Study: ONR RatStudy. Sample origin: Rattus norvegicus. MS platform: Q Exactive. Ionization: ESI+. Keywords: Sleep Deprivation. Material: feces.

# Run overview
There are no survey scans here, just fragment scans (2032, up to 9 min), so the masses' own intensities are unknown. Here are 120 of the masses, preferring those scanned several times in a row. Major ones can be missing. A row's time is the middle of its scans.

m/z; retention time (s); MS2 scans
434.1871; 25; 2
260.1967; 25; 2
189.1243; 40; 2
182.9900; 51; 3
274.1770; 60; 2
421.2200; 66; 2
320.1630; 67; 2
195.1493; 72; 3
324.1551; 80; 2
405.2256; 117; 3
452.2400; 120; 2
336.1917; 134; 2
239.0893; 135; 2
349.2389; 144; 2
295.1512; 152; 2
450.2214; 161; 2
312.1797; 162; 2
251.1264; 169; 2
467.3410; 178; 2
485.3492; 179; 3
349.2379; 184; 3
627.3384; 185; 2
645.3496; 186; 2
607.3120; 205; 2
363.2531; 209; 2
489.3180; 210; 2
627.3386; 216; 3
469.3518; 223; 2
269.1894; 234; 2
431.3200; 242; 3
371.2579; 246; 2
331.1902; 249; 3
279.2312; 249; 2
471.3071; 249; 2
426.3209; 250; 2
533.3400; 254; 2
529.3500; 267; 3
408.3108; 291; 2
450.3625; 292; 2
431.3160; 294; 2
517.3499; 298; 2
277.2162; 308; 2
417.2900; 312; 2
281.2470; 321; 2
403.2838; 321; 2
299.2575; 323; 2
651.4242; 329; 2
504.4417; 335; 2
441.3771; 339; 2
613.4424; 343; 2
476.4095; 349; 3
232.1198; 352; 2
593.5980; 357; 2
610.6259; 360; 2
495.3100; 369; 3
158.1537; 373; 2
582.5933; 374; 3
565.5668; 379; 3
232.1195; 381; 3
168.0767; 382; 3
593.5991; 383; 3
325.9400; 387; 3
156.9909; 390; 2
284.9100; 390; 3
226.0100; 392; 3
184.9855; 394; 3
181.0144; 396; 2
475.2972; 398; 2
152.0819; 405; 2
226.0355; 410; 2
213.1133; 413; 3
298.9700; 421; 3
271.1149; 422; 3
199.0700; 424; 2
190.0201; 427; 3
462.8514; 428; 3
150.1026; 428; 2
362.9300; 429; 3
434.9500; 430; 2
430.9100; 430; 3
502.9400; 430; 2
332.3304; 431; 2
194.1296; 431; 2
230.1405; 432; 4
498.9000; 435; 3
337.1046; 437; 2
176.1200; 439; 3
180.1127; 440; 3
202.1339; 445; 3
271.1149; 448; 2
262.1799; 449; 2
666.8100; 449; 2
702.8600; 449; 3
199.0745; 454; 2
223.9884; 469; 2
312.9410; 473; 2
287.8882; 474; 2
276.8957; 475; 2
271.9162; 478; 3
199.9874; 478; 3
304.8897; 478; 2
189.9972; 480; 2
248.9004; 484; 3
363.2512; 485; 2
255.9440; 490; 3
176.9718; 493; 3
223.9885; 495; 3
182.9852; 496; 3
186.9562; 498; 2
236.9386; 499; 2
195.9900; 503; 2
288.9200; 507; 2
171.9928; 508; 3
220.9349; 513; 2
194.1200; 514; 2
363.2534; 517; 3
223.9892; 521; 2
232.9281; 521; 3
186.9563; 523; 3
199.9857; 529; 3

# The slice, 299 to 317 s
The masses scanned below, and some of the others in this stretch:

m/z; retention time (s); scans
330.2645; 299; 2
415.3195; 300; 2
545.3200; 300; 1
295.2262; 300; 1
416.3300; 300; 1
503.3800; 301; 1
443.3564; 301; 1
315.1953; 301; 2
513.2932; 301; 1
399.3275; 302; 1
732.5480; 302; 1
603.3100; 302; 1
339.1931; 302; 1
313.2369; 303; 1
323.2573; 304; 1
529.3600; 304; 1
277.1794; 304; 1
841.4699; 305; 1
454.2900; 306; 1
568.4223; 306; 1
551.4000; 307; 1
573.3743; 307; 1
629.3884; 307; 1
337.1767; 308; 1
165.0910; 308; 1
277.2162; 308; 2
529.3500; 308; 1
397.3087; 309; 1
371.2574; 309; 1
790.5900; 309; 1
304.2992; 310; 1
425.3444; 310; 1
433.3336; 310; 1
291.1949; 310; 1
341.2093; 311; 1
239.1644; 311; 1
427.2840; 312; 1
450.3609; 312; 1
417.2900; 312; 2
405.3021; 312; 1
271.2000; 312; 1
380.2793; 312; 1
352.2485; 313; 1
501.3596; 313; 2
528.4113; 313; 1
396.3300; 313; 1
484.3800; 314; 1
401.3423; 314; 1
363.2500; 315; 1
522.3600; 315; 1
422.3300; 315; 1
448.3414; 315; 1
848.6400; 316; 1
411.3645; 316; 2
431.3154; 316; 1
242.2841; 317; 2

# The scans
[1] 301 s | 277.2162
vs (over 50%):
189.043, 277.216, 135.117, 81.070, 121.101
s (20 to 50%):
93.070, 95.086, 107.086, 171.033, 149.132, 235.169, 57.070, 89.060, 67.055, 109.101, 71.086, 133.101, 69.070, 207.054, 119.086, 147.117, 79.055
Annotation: Ion formula C18H29O2+; adduct and structure open. (p = 1.00). Class: Fatty Acyls.
Peaks: 57.070: C4H9+; 67.055: C5H7+; 69.070: C5H9+; 71.086: C5H11+; 79.055: C6H7+; 81.070: C6H9+; 93.070: C7H9+; 95.086: C7H11+; 107.086: C8H11+; 109.101: C8H13+; 119.086: C9H11+; 121.101: C9H13+; 133.101: C10H13+; 135.117: C10H15+; 147.117: C11H15+; 149.132: C11H17+; 235.169: C15H23O2+ (loss of C3H6); 277.216: C18H29O2+ (precursor)

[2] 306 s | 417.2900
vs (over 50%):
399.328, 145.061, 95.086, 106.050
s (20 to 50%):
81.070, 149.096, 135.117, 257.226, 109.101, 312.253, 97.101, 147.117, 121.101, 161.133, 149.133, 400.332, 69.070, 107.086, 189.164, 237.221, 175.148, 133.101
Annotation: Low-mass fragments fit 161.133 C12H17+, 149.133 C11H17+, 147.117 C11H15+, 145.061 C5H9N2O3+, 135.117 C10H15+, 133.101 C10H13+, 121.101 C9H13+, 109.101 C8H13+, 107.086 C8H11+, 106.050 C3H8NO3+, 97.101 C7H13+, 95.086 C7H11+, 81.070 C6H9+, 69.070 C5H9+.

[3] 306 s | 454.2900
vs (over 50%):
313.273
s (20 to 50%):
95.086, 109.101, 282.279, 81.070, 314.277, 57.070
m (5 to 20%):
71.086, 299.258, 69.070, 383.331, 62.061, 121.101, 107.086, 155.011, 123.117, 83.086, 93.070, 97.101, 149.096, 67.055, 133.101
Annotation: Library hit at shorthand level: LPE 16:0 | C21H44NO7P | [M+H]+. Compound class: lysophosphatidylethanolamine.
Peaks: 57.070: C4H9+; 62.061: C2H8NO+; 67.055: C5H7+; 69.070: C5H9+; 71.086: C5H11+; 81.070: C6H9+; 83.086: C6H11+; 93.070: C7H9+; 95.086: C7H11+; 97.101: C7H13+; 107.086: C8H11+; 109.101: C8H13+; 121.101: C9H13+; 123.117: C9H15+; 133.101: C10H13+; 155.011: C3H8O5P+; 282.279: C18H36NO+; 313.273: C19H37O3+

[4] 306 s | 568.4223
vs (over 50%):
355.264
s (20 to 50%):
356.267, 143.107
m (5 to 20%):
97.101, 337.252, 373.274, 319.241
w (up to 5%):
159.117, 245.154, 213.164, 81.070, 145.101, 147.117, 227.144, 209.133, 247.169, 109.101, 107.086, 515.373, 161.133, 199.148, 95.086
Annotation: Likely formula C32H54O7 ([M+NH4]+, ion C32H58NO7+). Much of the strong signal is not assigned to this ion.

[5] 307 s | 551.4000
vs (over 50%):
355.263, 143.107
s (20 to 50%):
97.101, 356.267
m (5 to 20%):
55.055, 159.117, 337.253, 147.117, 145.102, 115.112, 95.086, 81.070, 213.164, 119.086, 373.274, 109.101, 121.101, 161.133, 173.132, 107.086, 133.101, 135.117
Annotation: Comes out with scan 4, and the two masses fit one molecule, C32H54O7, as [M+NH4]+ there and [M+H]+ here. From this scan alone: Low-mass fragments fit 173.132 C13H17+, 161.133 C12H17+, 159.117 C12H15+, 147.117 C11H15+, 145.102 C11H13+, 135.117 C10H15+, 133.101 C10H13+, 121.101 C9H13+, 119.086 C9H11+, 109.101 C8H13+, 107.086 C8H11+, 97.101 C7H13+, 95.086 C7H11+, 81.070 C6H9+, 55.055 C4H7+.

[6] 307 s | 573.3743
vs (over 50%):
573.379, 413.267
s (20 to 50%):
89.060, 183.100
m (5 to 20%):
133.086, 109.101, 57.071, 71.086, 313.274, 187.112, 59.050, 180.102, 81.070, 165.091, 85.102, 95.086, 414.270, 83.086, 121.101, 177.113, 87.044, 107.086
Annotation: Elutes with scan 4, and together they fit one molecule, C32H54O7, as [M+NH4]+ there and [M+Na]+ here. That would make the ion C32H54NaO7+.
Peaks: 57.071: C4H9+; 59.050: C3H7O+; 71.086: C5H11+; 81.070: C6H9+; 83.086: C6H11+; 85.102: C6H13+; 87.044: C4H7O2+; 95.086: C7H11+; 107.086: C8H11+; 109.101: C8H13+; 121.101: C9H13+; 165.091: C10H13O2+; 183.100: C8H16NaO3+; 187.112: C13H15O+; 313.274: C19H37O3+; 413.267: C24H38NaO4+; 573.379: C32H54NaO7+ (precursor)

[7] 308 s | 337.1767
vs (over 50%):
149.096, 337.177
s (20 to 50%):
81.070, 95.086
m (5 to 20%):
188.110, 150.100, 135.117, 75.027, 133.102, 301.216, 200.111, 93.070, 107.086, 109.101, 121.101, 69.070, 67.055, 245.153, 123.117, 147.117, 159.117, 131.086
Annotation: Tentatively 4-Oxoretinoic acid, CC(C=CC1=C(C)C(=O)CCC1(C)C)=CC=CC(C)=CC(=O)O or a related isomer (C20H26O3, [M+Na]+). This scan alone may not settle the call. (p = 0.50).
Peaks: 67.055: C5H7+; 69.070: C5H9+; 81.070: C6H9+; 93.070: C7H9+; 95.086: C7H11+; 107.086: C8H11+; 109.101: C8H13+; 121.101: C9H13+; 123.117: C9H15+; 131.086: C10H11+; 133.102: C10H13+; 135.117: C10H15+; 147.117: C11H15+; 149.096: C10H13O+; 159.117: C12H15+; 245.153: C16H21O2+ (loss of C4H5NaO); 337.177: C20H26NaO3+ (precursor)
Candidates for C20H26O3 [M+Na]+, with the chance of each: 4-Oxoretinoic acid, CC(C=CC1=C(C)C(=O)CCC1(C)C)=CC=CC(C)=CC(=O)O 0.28; CC(C)C1=C2C3CC=C(C=O)CC(=O)C3(C)CCC2(C=O)CC1 0.04; Momilactone A, C=CC1(C)CCC2C(=CC3OC(=O)C4(C)C(=O)CCC2(C)C34)C1 0.04; DACP analog of retinoic acid, CC(=O)C1=C(C=CC(C)=CC=CC(C)=CC(=O)O)C(C)(C)CC1 0.03; none of these 0.61

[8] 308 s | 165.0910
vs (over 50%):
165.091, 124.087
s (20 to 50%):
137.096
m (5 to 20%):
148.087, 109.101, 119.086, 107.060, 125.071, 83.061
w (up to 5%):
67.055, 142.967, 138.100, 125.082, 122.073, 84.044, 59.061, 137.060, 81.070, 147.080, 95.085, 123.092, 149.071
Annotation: Ion formula C10H13O2+; adduct and structure open.

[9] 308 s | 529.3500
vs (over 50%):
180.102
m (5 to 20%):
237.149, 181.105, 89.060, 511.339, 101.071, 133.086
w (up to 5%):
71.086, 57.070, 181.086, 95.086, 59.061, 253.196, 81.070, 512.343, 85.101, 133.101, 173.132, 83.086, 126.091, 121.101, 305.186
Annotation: Ion formula C30H50NaO6+; adduct and structure open. This scan alone may not settle the call. Much of the strong signal is not assigned to this ion.

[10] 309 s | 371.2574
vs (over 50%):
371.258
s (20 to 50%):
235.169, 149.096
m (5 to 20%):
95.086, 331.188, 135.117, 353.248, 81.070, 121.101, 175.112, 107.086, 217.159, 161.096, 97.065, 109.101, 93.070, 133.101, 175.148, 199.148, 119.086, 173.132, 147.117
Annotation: Likely formula C24H34O3 ([M+H]+, ion C24H35O3+). (p = 0.71).
Peaks: 81.070: C6H9+; 93.070: C7H9+; 95.086: C7H11+; 97.065: C6H9O+; 107.086: C8H11+; 109.101: C8H13+; 119.086: C9H11+; 121.101: C9H13+; 133.101: C10H13+; 135.117: C10H15+; 147.117: C11H15+; 149.096: C10H13O+; 161.096: C11H13O+; 173.132: C13H17+; 175.112: C12H15O+; 175.148: C13H19+; 199.148: C15H19+; 217.159: C15H21O+; 235.169: C15H23O2+; 353.248: C24H33O2+ (loss of H2O); 371.258: C24H35O3+ (precursor)

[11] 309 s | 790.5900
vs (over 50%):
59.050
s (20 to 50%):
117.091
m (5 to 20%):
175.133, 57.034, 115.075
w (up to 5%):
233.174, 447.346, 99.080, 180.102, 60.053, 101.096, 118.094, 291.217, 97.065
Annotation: Likely CC(O)COC(C)COC(C)COC(C)COC(C)COC(C)COC(C)COC(C)COC(C)COC(C)COC(C)COC(C)COC(C)CO (C39H80O14, [M+NH4]+). (p = 0.77). Class: Organooxygen compounds.
Peaks: 57.034: C3H5O+; 59.050: C3H7O+; 115.075: C6H11O2+; 117.091: C6H13O2+; 175.133: C9H19O3+; 233.174: C12H25O4+
Candidates for C39H80O14 [M+NH4]+, with the chance of each: CC(O)COC(C)COC(C)COC(C)COC(C)COC(C)COC(C)COC(C)COC(C)COC(C)COC(C)COC(C)COC(C)CO 0.77; none of these 0.23

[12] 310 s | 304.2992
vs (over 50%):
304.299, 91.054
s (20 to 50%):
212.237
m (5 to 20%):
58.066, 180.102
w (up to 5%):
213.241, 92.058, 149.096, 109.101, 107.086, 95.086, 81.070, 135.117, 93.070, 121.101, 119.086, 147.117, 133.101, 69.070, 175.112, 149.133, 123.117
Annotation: Tentatively Benzododecinium, CCCCCCCCCCCC[N+](C)(C)Cc1ccccc1 or a related isomer (C21H38N, [M]+). (p = 0.65). Class: Benzene and substituted derivatives.
Peaks: 58.066: C3H8N+; 91.054: C7H7+; 212.237: C14H30N+ (loss of C7H8); 304.299: C21H38N+ (precursor)

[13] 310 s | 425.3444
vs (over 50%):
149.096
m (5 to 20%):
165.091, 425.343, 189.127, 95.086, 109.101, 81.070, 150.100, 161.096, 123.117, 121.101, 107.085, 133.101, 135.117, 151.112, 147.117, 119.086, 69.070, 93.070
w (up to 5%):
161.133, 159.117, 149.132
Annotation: Tentatively alpha-Tocotrienol, CC(C)=CCCC(C)=CCCC(C)=CCCC1(C)CCc2c(C)c(O)c(C)c(C)c2O1 or a related isomer (C29H44O2, [M+H]+). (p = 0.51).
Peaks: 69.070: C5H9+; 81.070: C6H9+; 93.070: C7H9+; 95.086: C7H11+; 107.085: C8H11+; 109.101: C8H13+; 119.086: C9H11+; 121.101: C9H13+; 123.117: C9H15+; 133.101: C10H13+; 135.117: C10H15+; 147.117: C11H15+; 149.096: C10H13O+; 149.132: C11H17+; 151.112: C10H15O+; 159.117: C12H15+; 161.096: C11H13O+; 161.133: C12H17+; 165.091: C10H13O2+; 189.127: C13H17O+; 425.343: C29H45O2+ (precursor)
Candidates for C29H44O2 [M+H]+, with the chance of each: alpha-Tocotrienol, CC(C)=CCCC(C)=CCCC(C)=CCCC1(C)CCc2c(C)c(O)c(C)c(C)c2O1 0.31; CC(=CCCC(C)=CCCC(C)=CCCC1(C)CCc2c(C)cc(C)c(C)c2O1)CO (in silico) 0.06; CC(C)C1=C2C3CCC4C(C)(CCC5C(C)(C)CCCC54C)C3CCC2(C=O)CC1=O 0.03; none of these 0.60

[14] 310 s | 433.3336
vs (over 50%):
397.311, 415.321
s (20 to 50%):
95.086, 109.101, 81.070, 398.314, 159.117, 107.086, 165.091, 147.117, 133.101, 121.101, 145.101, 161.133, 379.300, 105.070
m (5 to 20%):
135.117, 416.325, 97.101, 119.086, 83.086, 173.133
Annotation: Ion formula C27H45O4+; adduct and structure open. (p = 1.00). Class: Steroids and steroid derivatives.
Peaks: 81.070: C6H9+; 83.086: C6H11+; 95.086: C7H11+; 97.101: C7H13+; 105.070: C8H9+; 107.086: C8H11+; 109.101: C8H13+; 119.086: C9H11+; 121.101: C9H13+; 133.101: C10H13+; 135.117: C10H15+; 145.101: C11H13+; 147.117: C11H15+; 159.117: C12H15+; 161.133: C12H17+; 165.091: C10H13O2+; 173.133: C13H17+; 379.300: C27H39O+ (loss of 3 H2O); 397.311: C27H41O2+ (loss of 2 H2O); 415.321: C27H43O3+ (loss of H2O)

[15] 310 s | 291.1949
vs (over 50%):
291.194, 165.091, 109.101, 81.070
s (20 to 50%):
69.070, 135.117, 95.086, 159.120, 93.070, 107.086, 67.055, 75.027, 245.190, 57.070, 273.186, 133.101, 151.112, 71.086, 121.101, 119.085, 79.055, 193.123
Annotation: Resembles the [M+H-H2O]+ spectrum of FA 18:3;O (m/z 277.2162); the precursor differs by +O -H2. Ion formula C18H27O3+. The formula is firmer than the structure.
Peaks: 57.070: C4H9+; 67.055: C5H7+; 69.070: C5H9+; 71.086: C5H11+; 79.055: C6H7+; 81.070: C6H9+; 93.070: C7H9+; 95.086: C7H11+; 107.086: C8H11+; 109.101: C8H13+; 119.085: C9H11+; 121.101: C9H13+; 133.101: C10H13+; 135.117: C10H15+; 151.112: C10H15O+; 165.091: C10H13O2+; 193.123: C12H17O2+ (loss of C6H10O); 273.186: C18H25O2+ (loss of H2O); 291.194: C18H27O3+ (precursor)

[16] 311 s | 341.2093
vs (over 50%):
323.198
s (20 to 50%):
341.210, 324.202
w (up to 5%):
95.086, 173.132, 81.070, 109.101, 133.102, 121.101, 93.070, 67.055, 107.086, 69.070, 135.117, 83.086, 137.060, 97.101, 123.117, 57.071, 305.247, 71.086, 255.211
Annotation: Likely formula C20H30O3 ([M+Na]+, ion C20H30NaO3+). This scan alone may not settle the call. (p = 0.80).
Peaks: 81.070: C6H9+; 95.086: C7H11+; 173.132: C13H17+; 323.198: C20H28NaO2+ (loss of H2O); 341.210: C20H30NaO3+ (precursor)
Candidates for C20H30O3 [M+Na]+, with the chance of each: 12-Hydroxyabietic acid, CC(C)C1=CC2=CCC3C(C)(C(=O)O)CCCC3(C)C2CC1O 0.05; (Ent-7alpha)-7-Hydroxy-8(14),15-pimaradien-19-oic acid, C=CC1(C)C=C2C(O)CC3C(C)(C(=O)O)CCCC3(C)C2CC1 0.05; none of these 0.90

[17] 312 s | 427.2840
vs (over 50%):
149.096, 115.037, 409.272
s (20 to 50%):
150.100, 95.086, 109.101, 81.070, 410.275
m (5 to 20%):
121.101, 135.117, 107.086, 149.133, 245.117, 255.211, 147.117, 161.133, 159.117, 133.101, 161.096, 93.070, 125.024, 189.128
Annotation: Tentatively COC(=O)CCC(C)C1CCC2C3CC(=O)C4CC(O)CCC4(C)C3CCC12C or a related isomer (C25H40O4, [M+Na]+). This ion alone may not settle the call. (p = 0.62).
Peaks: 81.070: C6H9+; 93.070: C7H9+; 95.086: C7H11+; 107.086: C8H11+; 109.101: C8H13+; 115.037: C3H8NaO3+; 121.101: C9H13+; 125.024: C6H5O3+; 133.101: C10H13+; 135.117: C10H15+; 147.117: C11H15+; 149.096: C10H13O+; 149.133: C11H17+; 159.117: C12H15+; 161.096: C11H13O+; 161.133: C12H17+; 189.128: C13H17O+; 245.117: C15H17O3+; 255.211: C19H27+; 409.272: C25H38NaO3+ (loss of H2O)

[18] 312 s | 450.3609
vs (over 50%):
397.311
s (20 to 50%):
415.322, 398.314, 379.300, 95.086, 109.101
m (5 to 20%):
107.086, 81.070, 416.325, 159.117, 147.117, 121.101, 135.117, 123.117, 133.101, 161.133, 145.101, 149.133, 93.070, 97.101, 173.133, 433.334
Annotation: Likely formula C27H44O4 ([M+NH4]+, ion C27H48NO4+). (p = 0.97).
Peaks: 81.070: C6H9+; 93.070: C7H9+; 95.086: C7H11+; 97.101: C7H13+; 107.086: C8H11+; 109.101: C8H13+; 121.101: C9H13+; 123.117: C9H15+; 133.101: C10H13+; 135.117: C10H15+; 145.101: C11H13+; 147.117: C11H15+; 149.133: C11H17+; 159.117: C12H15+; 161.133: C12H17+; 173.133: C13H17+; 379.300: C27H39O+; 397.311: C27H41O2+ (loss of 2 H2O + NH3); 415.322: C27H43O3+ (loss of H2O + NH3)

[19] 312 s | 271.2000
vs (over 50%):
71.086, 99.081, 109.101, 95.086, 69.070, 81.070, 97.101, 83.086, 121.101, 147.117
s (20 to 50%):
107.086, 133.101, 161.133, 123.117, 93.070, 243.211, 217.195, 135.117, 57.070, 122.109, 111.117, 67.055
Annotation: Low-mass fragments fit 135.117 C10H15+, 123.117 C9H15+, 121.101 C9H13+, 111.117 C8H15+, 109.101 C8H13+, 107.086 C8H11+, 97.101 C7H13+, 95.086 C7H11+, 93.070 C7H9+, 83.086 C6H11+, 81.070 C6H9+, 71.086 C5H11+, 69.070 C5H9+, 67.055 C5H7+, 57.070 C4H9+. Ranked ion formulas (unconfirmed): C14H27N2O3+ 0.15.

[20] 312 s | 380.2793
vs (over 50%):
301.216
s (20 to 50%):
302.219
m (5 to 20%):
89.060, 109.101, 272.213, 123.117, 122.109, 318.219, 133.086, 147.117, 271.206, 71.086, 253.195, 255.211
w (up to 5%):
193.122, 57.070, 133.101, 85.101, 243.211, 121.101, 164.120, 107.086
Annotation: Ion formula C22H38NO4+; adduct and structure open. (p = 0.98).
Peaks: 57.070: C4H9+; 71.086: C5H11+; 85.101: C6H13+; 107.086: C8H11+; 109.101: C8H13+; 121.101: C9H13+; 123.117: C9H15+; 133.101: C10H13+; 147.117: C11H15+; 193.122: C12H17O2+; 243.211: C18H27+; 253.195: C19H25+; 255.211: C19H27+; 271.206: C19H27O+; 272.213: C19H28O+•; 301.216: C20H29O2+

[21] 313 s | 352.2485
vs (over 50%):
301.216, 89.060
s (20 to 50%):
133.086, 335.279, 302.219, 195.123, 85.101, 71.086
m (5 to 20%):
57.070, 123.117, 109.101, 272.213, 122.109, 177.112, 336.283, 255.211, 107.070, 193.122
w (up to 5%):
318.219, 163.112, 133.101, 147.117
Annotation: Tentative composition C20H34NO4+. (p = 0.76).
Peaks: 57.070: C4H9+; 71.086: C5H11+; 85.101: C6H13+; 107.070: C4H11O3+; 109.101: C8H13+; 123.117: C9H15+; 133.101: C10H13+; 147.117: C11H15+; 163.112: C11H15O+; 193.122: C12H17O2+; 255.211: C19H27+; 272.213: C19H28O+•
Candidates for C20H30O4 [M+NH4]+, with the chance of each: CC(C)(OO)C1=CC2=CCC3C(C)(C(=O)O)CCCC3(C)C2CC1 0.07; 9,13-Epidioxy-8(14)-abieten-18-oic acid, CC(C)C12C=C3CCC4C(C)(C(=O)O)CCCC4(C)C3(CC1)OO2 0.06; CC(C)C1=CC23CCC4C(C)(C(=O)O)CCCC4(C)C2CC1OO3 0.04; none of these 0.83

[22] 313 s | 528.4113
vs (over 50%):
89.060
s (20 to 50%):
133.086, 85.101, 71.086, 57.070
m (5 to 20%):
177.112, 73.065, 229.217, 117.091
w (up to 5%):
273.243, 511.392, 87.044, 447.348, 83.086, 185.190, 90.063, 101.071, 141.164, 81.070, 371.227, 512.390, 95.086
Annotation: Likely CCCCCCCCCCOCCOCCOCCOCCOCCOCCOCCOCCO or a close isomer (C26H54O9, [M+NH4]+). (p = 0.71). Class: Organooxygen compounds.
Peaks: 57.070: C4H9+; 71.086: C5H11+; 73.065: C4H9O+; 85.101: C6H13+; 87.044: C4H7O2+; 89.060: C4H9O2+; 117.091: C6H13O2+; 133.086: C6H13O3+; 177.112: C8H17O4+; 229.217: C14H29O2+; 273.243: C16H33O3+

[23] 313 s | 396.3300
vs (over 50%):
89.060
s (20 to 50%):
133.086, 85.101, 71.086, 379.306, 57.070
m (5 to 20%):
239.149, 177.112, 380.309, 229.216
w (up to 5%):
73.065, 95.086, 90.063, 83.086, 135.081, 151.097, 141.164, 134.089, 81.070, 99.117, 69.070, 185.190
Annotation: Tentatively 2-[2-[2-[2-(2-decoxyethoxy)ethoxy]ethoxy]ethoxy]ethanol, CCCCCCCCCCOCCOCCOCCOCCOCCO or a related isomer (C20H42O6, [M+NH4]+). (p = 0.52). Class: Organooxygen compounds.
Peaks: 57.070: C4H9+; 71.086: C5H11+; 73.065: C4H9O+; 83.086: C6H11+; 85.101: C6H13+; 89.060: C4H9O2+; 95.086: C7H11+; 133.086: C6H13O3+; 177.112: C8H17O4+; 239.149: C10H23O6+; 379.306: C20H43O6+ (loss of NH3)

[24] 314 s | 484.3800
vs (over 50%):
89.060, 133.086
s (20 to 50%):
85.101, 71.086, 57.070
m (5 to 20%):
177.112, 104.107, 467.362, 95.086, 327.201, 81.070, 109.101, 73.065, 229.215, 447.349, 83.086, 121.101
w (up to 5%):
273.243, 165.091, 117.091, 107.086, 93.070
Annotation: Low-mass fragments fit 121.101 C9H13+, 109.101 C8H13+, 104.107 C5H14NO+, 95.086 C7H11+, 89.060 C4H9O2+, 85.101 C6H13+, 83.086 C6H11+, 81.070 C6H9+, 73.065 C4H9O+, 71.086 C5H11+, 57.070 C4H9+.

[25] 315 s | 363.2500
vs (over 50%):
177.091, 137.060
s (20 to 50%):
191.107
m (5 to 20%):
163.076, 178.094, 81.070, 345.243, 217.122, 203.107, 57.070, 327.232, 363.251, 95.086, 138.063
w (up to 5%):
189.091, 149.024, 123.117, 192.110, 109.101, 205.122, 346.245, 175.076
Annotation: Likely formula C22H34O4 ([M+H]+, ion C22H35O4+). (p = 0.97).
Peaks: 57.070: C4H9+; 81.070: C6H9+; 95.086: C7H11+; 137.060: C8H9O2+; 163.076: C10H11O2+; 177.091: C11H13O2+; 189.091: C12H13O2+; 191.107: C12H15O2+; 203.107: C13H15O2+; 217.122: C14H17O2+; 327.232: C22H31O2+ (loss of 2 H2O); 345.243: C22H33O3+ (loss of H2O); 363.251: C22H35O4+ (precursor)

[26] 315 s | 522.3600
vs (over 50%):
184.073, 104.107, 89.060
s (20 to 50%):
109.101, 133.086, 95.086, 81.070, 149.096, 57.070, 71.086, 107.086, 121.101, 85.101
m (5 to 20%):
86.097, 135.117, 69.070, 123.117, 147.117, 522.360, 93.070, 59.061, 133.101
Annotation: Low-mass fragments fit 147.117 C11H15+, 135.117 C10H15+, 133.101 C10H13+, 123.117 C9H15+, 121.101 C9H13+, 109.101 C8H13+, 107.086 C8H11+, 104.107 C5H14NO+, 95.086 C7H11+, 93.070 C7H9+, 89.060 C4H9O2+, 86.097 C5H12N+, 85.101 C6H13+, 81.070 C6H9+, 71.086 C5H11+, 69.070 C5H9+, 59.061 C2H7N2+, 57.070 C4H9+.

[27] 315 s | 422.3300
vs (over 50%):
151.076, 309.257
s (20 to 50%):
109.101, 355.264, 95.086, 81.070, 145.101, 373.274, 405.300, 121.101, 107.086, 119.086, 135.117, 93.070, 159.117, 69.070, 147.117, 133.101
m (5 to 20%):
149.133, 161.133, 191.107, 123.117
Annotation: Elutes with scan 17, and together they fit one molecule, C25H40O4, as [M+Na]+ there and [M+NH4]+ here. From this scan alone: Likely methyl (3alpha)-3-hydroxy-12-oxocholan-24-oate, COC(=O)CCC(C)C1CCC2C3CCC4CC(O)CCC4(C)C3CC(=O)C12C or a close isomer (C25H40O4, [M+NH4]+). (p = 0.84).
Peaks: 69.070: C5H9+; 81.070: C6H9+; 93.070: C7H9+; 95.086: C7H11+; 107.086: C8H11+; 109.101: C8H13+; 119.086: C9H11+; 121.101: C9H13+; 123.117: C9H15+; 133.101: C10H13+; 135.117: C10H15+; 145.101: C11H13+; 147.117: C11H15+; 149.133: C11H17+; 151.076: C9H11O2+; 159.117: C12H15+; 161.133: C12H17+; 191.107: C12H15O2+; 309.257: C23H33+; 355.264: C24H35O2+; 373.274: C24H37O3+; 405.300: C25H41O4+ (loss of NH3)
Candidates for C25H40O4 [M+NH4]+, with the chance of each: methyl (3alpha)-3-hydroxy-12-oxocholan-24-oate, COC(=O)CCC(C)C1CCC2C3CCC4CC(O)CCC4(C)C3CC(=O)C12C 0.33; COC1CCC2(C)C(CCC3C2CC(=O)C2(C)C(C(C)CCC(=O)O)CCC32)C1 0.09; COC(=O)CCC(C)C1CCC2C3CCC4CCCCC4(C)C3C(O)C(=O)C12C 0.03; none of these 0.55

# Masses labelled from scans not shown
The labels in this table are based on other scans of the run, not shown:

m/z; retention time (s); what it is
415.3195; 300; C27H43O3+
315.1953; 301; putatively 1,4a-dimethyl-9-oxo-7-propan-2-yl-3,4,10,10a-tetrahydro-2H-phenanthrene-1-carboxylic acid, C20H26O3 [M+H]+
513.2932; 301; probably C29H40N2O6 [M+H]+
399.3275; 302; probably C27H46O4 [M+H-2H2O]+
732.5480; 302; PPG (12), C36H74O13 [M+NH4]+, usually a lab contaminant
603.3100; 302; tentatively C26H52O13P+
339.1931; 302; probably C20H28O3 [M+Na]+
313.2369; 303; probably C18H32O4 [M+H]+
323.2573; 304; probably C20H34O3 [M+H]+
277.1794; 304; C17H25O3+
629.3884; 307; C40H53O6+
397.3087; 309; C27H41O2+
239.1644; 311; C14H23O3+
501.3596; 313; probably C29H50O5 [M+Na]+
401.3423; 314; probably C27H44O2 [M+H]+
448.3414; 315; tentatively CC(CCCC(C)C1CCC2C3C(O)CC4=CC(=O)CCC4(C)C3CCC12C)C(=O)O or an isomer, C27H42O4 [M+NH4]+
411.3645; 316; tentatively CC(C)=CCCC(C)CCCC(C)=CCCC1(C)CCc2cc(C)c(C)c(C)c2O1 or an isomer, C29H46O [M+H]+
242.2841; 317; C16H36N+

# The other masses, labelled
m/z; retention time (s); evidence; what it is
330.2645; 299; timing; probably [M+NH4]+ of the molecule that gives 313.2369 (C18H32O4)
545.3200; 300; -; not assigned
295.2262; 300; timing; probably [M+H-H2O]+ of the molecule that gives 313.2369 (C18H32O4)
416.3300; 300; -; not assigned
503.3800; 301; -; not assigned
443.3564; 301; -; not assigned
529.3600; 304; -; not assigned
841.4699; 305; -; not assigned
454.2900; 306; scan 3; putatively LPE 16:0, C21H44NO7P [M+H]+
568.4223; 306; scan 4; probably C32H54O7 [M+NH4]+ (the spectrum may be mixed)
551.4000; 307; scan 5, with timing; probably [M+H]+ of the molecule that gives 568.4223 (C32H54O7)
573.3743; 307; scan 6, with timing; probably [M+Na]+ of the molecule that gives 568.4223 (C32H54O7)
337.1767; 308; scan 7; tentatively 4-Oxoretinoic acid or an isomer, C20H26O3 [M+Na]+
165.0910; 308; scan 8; probably C10H13O2+
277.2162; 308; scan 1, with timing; probably [M+H-2H2O]+ of the molecule that gives 313.2369 (C18H32O4)
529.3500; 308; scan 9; probably C30H50NaO6+ (the spectrum may be mixed)
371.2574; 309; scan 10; probably C24H34O3 [M+H]+
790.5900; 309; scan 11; likely CC(O)COC(C)COC(C)COC(C)COC(C)COC(C)COC(C)COC(C)COC(C)COC(C)COC(C)COC(C)COC(C)CO, C39H80O14 [M+NH4]+, usually a lab contaminant
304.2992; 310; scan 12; tentatively Benzododecinium or an isomer, C21H38N [M]+, usually a lab contaminant
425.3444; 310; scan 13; tentatively alpha-Tocotrienol or an isomer, C29H44O2 [M+H]+
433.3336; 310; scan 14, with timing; probably [M+H]+ of the molecule that gives 450.3609 (C27H44O4)
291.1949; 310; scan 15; C18H27O3+
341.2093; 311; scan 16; probably C20H30O3 [M+Na]+
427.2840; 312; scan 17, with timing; tentatively COC(=O)CCC(C)C1CCC2C3CC(=O)C4CC(O)CCC4(C)C3CCC12C or an isomer, C25H40O4 [M+Na]+, though it may just be [M+Na]+ of the molecule that gives 422.3300 (C25H40O4)
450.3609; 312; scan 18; probably C27H44O4 [M+NH4]+
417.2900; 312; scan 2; not assigned
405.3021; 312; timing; probably [M+H]+ of the molecule that gives 422.3300 (C25H40O4)
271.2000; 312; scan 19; not assigned
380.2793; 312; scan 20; C22H38NO4+
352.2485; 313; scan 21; tentatively C20H34NO4+
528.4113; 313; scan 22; likely CCCCCCCCCCOCCOCCOCCOCCOCCOCCOCCOCCO or an isomer, C26H54O9 [M+NH4]+, usually a lab contaminant
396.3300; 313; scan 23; tentatively 2-[2-[2-[2-(2-decoxyethoxy)ethoxy]ethoxy]ethoxy]ethanol or an isomer, C20H42O6 [M+NH4]+, usually a lab contaminant
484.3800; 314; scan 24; not assigned
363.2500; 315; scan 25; probably C22H34O4 [M+H]+
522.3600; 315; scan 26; not assigned
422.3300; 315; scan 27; likely methyl (3alpha)-3-hydroxy-12-oxocholan-24-oate or an isomer, C25H40O4 [M+NH4]+
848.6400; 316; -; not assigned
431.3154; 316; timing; probably [M+H]+ of the molecule that gives 448.3414 (C27H42O4)

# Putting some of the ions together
- At 303 s, 4 masses probably come from one molecule, C18H32O4: 313.2369 [M+H]+, 330.2645 [M+NH4]+, 295.2262 [M+H-H2O]+ and 277.2162 [M+H-2H2O]+.
- At 306 s, 3 masses probably come from one molecule, C32H54O7: 568.4223 [M+NH4]+, 551.4000 [M+H]+ and 573.3743 [M+Na]+.
- At 312 s, 2 masses probably come from one molecule, C27H44O4: 450.3609 [M+NH4]+ and 433.3336 [M+H]+.
- At 315 s, 2 masses probably come from one molecule, likely methyl (3alpha)-3-hydroxy-12-oxocholan-24-oate or an isomer (C25H40O4): 422.3300 [M+NH4]+ and 405.3021 [M+H]+.
- At 315 s, 2 masses probably come from one molecule, tentatively CC(CCCC(C)C1CCC2C3C(O)CC4=CC(=O)CCC4(C)C3CCC12C)C(=O)O or an isomer (C27H42O4): 448.3414 [M+NH4]+ and 431.3154 [M+H]+.